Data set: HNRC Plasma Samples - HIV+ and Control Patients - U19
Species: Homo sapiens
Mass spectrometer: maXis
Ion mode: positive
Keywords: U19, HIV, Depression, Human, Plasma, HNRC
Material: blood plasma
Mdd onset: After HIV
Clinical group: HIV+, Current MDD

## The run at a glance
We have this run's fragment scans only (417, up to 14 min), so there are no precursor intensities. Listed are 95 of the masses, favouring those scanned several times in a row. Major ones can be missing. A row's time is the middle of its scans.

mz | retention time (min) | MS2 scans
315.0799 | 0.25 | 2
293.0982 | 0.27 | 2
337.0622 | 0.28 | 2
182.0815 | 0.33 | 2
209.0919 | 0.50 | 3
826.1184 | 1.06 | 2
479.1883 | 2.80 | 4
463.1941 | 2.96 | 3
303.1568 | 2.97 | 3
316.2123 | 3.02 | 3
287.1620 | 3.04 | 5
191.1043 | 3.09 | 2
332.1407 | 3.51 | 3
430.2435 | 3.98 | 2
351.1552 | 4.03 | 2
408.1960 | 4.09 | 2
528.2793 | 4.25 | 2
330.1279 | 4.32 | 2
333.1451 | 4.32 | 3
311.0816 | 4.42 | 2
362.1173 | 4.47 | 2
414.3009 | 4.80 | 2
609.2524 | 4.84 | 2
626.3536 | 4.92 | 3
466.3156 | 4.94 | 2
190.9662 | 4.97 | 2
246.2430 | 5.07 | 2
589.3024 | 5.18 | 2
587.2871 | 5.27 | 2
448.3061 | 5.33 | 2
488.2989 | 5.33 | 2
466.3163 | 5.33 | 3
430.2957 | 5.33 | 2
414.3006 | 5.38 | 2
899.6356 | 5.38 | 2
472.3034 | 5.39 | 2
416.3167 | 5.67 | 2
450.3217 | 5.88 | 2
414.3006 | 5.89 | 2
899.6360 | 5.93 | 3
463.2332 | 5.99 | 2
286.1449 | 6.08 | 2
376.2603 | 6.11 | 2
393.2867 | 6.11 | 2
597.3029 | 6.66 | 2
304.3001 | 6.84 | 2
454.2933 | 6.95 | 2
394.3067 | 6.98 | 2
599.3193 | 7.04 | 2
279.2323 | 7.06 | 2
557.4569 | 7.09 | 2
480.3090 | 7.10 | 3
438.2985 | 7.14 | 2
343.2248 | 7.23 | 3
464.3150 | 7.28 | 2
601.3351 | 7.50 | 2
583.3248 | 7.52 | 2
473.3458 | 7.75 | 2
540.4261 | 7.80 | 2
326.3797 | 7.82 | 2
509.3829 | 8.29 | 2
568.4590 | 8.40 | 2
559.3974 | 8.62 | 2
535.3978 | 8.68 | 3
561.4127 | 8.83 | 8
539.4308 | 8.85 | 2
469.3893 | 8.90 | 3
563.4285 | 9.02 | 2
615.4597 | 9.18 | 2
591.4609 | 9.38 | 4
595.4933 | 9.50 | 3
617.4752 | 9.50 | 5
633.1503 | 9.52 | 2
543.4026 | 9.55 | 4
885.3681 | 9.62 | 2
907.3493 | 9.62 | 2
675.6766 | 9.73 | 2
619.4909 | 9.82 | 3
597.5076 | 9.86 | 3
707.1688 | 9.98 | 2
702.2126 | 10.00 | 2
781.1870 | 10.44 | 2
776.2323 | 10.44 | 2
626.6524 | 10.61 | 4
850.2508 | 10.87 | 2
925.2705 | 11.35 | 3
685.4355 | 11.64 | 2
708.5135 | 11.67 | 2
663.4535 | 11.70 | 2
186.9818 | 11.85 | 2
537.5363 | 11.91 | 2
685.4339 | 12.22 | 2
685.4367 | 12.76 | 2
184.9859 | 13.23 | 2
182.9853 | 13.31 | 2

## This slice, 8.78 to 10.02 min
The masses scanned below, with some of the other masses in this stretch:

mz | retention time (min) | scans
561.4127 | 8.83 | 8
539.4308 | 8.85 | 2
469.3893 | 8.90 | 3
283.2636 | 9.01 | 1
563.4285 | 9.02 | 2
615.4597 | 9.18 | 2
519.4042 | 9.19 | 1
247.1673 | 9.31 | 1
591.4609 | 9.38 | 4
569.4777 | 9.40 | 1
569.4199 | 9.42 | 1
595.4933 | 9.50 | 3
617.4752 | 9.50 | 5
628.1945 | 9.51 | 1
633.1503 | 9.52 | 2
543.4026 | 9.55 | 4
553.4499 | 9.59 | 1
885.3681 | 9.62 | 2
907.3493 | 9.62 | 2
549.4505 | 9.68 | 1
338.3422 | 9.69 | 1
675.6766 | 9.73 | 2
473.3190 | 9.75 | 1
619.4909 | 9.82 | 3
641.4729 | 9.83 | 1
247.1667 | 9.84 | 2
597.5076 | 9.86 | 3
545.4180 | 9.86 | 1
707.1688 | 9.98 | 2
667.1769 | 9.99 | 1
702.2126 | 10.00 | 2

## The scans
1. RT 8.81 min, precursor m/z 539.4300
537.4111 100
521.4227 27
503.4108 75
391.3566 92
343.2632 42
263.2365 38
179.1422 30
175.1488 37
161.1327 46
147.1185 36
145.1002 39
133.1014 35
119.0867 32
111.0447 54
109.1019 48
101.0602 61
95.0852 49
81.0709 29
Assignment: Likely siloxane background ion. This scan alone may not settle the call. (p = 0.83)

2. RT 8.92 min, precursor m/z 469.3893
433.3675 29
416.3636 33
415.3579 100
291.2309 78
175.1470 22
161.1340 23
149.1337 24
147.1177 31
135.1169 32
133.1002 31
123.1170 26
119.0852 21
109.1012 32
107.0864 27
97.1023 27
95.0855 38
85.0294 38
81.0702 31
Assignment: Losses from the precursor: 2 H2O to 433.3675, 3 H2O to 415.3579. Best ion formula, uncertain: C28H53O5+. This scan alone may not settle the call. (p = 0.69)

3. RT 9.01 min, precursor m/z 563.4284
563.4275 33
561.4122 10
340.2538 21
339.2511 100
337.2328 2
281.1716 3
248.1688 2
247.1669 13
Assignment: Assigned ions: 339.2511 C18H36NaO4+, 247.1669 C14H24NaO2+. Best ion formula, uncertain: C32H60NaO6+. (p = 0.59)

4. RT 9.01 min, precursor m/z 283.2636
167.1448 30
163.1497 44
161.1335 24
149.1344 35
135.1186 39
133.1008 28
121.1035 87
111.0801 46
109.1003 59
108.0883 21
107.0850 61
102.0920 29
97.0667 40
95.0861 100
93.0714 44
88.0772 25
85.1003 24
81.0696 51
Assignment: Ion formula C18H35O2+; adduct and structure open. This scan alone may not settle the call. Much of the strong signal is not assigned to this ion.

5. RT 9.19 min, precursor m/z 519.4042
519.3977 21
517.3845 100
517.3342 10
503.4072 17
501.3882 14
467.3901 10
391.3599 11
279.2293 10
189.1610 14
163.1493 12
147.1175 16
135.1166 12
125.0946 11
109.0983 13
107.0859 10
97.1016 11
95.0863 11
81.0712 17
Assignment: Assigned ions: 163.1493 C12H19+, 147.1175 C11H15+, 135.1166 C10H15+, 107.0859 C8H11+, 97.1016 C7H13+, 95.0863 C7H11+. Best ion formula, uncertain: C32H55O5+.

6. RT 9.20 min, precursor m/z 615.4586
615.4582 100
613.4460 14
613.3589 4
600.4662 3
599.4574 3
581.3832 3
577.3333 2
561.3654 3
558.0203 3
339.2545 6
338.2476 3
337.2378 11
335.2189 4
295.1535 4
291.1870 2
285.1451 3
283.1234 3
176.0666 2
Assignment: Best ion formula, uncertain: C36H64NaO6+. This scan alone may not settle the call.

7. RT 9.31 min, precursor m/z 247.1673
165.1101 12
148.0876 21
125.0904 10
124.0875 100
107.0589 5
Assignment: Assigned ions: 148.0876 C8H10N3+, 124.0875 C6H10N3+. Best ion formula, uncertain: C12H19N6+. (p = 0.74)

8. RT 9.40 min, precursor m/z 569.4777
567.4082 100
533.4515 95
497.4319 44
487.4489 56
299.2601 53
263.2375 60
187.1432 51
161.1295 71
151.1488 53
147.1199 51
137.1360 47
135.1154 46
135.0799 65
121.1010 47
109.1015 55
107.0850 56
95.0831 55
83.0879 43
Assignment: Peaks explained: 263.2375 C18H31O+, 135.0799 C9H11O+. Best ion formula, uncertain: C34H65O6+.

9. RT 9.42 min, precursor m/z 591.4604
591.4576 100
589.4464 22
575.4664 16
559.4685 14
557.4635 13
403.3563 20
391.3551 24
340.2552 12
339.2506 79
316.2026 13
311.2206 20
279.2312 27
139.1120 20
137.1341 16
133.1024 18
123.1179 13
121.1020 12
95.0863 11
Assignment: Low-mass fragments fit 139.1120 C9H15O+, 121.1020 C9H13+, 95.0863 C7H11+. No formula scored well. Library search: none.

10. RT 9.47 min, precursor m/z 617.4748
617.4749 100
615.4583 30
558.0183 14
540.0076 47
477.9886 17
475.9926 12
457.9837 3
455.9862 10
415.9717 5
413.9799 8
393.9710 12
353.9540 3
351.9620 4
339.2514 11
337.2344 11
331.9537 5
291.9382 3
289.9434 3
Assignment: Best ion formula, uncertain: C36H66NaO6+. This scan alone may not settle the call.

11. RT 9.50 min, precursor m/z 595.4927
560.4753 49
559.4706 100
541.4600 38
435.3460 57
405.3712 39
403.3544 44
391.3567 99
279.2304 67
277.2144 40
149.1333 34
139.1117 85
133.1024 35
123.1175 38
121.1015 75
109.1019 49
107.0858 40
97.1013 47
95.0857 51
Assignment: Losses from the precursor: 2 H2O to 559.4706, 3 H2O to 541.4600. Peaks explained: 391.3567 C26H47O2+, 139.1117 C9H15O+, 121.1015 C9H13+. C36H67O6+; most likely C36H66O6 as [M+H]+. No structure assigned. (p = 0.77)

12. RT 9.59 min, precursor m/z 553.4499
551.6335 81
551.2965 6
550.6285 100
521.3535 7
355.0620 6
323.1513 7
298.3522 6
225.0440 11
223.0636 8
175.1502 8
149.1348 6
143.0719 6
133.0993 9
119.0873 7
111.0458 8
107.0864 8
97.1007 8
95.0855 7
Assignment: Low-mass fragments fit 107.0864 C8H11+, 97.1007 C7H13+, 95.0855 C7H11+. No formula scored well. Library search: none.

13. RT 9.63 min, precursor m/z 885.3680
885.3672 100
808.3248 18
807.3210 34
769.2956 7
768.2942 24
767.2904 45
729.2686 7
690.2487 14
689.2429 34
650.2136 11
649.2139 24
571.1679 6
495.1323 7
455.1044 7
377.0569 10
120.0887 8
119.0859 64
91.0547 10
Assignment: Losses from the precursor: C6H6 to 807.3210. Assigned product ions: 689.2429 C38H43O8P2+, 119.0859 C9H11+. Tentatively CC(C)(c1ccccc1)c1ccc(OP2(=O)OCC3(CO2)COP(=O)(Oc2ccc(C(C)(C)c4ccccc4)cc2C(C)(C)c2ccccc2)OC3)c(C(C)(C)c2ccccc2)c1 (C53H58O8P2, [M+H]+). (p = 0.55).
Possible structures for C53H58O8P2 [M+H]+ (probability):
- CC(C)(c1ccccc1)c1ccc(OP2(=O)OCC3(CO2)COP(=O)(Oc2ccc(C(C)(C)c4ccccc4)cc2C(C)(C)c2ccccc2)OC3)c(C(C)(C)c2ccccc2)c1 (0.55)
- something else (0.45)

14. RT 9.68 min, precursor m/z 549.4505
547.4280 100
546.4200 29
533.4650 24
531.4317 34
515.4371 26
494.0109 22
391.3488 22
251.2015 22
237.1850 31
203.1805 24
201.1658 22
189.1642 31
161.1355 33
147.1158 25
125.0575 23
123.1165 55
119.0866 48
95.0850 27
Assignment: Low-mass fragments fit 123.1165 C9H15+, 95.0850 C7H11+. No formula scored well. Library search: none.

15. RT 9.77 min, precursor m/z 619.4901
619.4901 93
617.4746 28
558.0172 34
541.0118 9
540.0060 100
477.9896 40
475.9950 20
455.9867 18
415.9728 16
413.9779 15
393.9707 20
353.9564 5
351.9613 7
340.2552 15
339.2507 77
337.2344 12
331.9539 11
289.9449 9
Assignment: Best ion formula, uncertain: C36H68NaO6+. This ion alone may not settle the call. Much of the strong signal is not assigned to this ion.

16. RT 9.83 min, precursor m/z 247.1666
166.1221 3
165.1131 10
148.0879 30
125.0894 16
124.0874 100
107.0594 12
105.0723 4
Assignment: Peaks explained: 148.0879 C8H10N3+, 124.0874 C6H10N3+. Best ion formula, uncertain: C12H19N6+. (p = 0.74)

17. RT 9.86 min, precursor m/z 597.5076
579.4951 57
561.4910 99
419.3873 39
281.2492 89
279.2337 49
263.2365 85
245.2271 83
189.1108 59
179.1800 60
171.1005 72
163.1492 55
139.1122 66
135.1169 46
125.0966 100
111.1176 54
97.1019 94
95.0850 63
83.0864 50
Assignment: Best ion formula, uncertain: C36H69O6+. This scan alone may not settle the call. (p = 0.83)

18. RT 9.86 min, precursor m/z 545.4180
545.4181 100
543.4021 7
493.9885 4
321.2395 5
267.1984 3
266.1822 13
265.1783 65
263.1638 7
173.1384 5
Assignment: Assigned ions: 321.2395 C18H34NaO3+, 265.1783 C14H26NaO3+, 263.1638 C16H23O3+. Best ion formula, uncertain: C32H58NaO5+. (p = 0.69)

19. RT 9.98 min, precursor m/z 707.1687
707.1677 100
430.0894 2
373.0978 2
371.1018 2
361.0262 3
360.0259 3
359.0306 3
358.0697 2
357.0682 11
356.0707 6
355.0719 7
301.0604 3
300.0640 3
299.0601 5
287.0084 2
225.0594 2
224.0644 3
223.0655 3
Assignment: Likely siloxane background ion. This scan alone may not settle the call. (p = 0.93)

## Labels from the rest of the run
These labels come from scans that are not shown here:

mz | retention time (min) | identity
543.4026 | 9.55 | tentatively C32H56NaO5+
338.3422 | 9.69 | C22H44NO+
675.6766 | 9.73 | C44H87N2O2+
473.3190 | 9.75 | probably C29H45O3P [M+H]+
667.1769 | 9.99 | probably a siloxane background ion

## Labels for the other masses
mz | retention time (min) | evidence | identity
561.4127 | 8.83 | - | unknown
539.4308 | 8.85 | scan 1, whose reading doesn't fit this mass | unknown
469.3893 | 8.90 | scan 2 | tentatively C28H53O5+
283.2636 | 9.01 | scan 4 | probably C18H35O2+ (the spectrum may be mixed)
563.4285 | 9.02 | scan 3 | tentatively C32H60NaO6+
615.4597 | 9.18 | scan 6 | tentatively C36H64NaO6+
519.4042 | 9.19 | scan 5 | tentatively C32H55O5+
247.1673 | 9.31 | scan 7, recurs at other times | tentatively C12H19N6+ (perhaps background, or a peak's tail)
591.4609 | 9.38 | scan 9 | unknown
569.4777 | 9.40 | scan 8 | tentatively C34H65O6+
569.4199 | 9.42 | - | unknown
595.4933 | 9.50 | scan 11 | probably C36H66O6 [M+H]+
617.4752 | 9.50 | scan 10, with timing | probably [M+Na]+ of the molecule that gives 595.4933 (C36H66O6)
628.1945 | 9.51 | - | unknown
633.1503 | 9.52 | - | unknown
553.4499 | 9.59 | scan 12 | unknown
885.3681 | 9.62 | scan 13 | tentatively CC(C)(c1ccccc1)c1ccc(OP2(=O)OCC3(CO2)COP(=O)(Oc2ccc(C(C)(C)c4ccccc4)cc2C(C)(C)c2ccccc2)OC3)c(C(C)(C)c2ccccc2)c1, C53H58O8P2 [M+H]+, usually a lab contaminant
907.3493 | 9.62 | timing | probably [M+Na]+ of the molecule that gives 885.3681 (C53H58O8P2), usually a lab contaminant
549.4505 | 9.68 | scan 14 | unknown
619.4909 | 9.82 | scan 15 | tentatively C36H68NaO6+ (the spectrum may be mixed)
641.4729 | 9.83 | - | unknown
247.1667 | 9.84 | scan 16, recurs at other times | tentatively C12H19N6+ (perhaps background, or a peak's tail)
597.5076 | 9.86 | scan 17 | tentatively C36H69O6+
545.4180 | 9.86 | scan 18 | tentatively C32H58NaO5+
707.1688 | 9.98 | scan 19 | probably a siloxane background ion
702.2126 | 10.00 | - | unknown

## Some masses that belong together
- At 9.50 min, 2 masses probably come from one molecule, C36H66O6: 595.4933 [M+H]+ and 617.4752 [M+Na]+.
- At 9.62 min, 2 masses probably come from one molecule, tentatively CC(C)(c1ccccc1)c1ccc(OP2(=O)OCC3(CO2)COP(=O)(Oc2ccc(C(C)(C)c4ccccc4)cc2C(C)(C)c2ccccc2)OC3)c(C(C)(C)c2ccccc2)c1 (C53H58O8P2), usually a lab contaminant: 885.3681 [M+H]+ and 907.3493 [M+Na]+.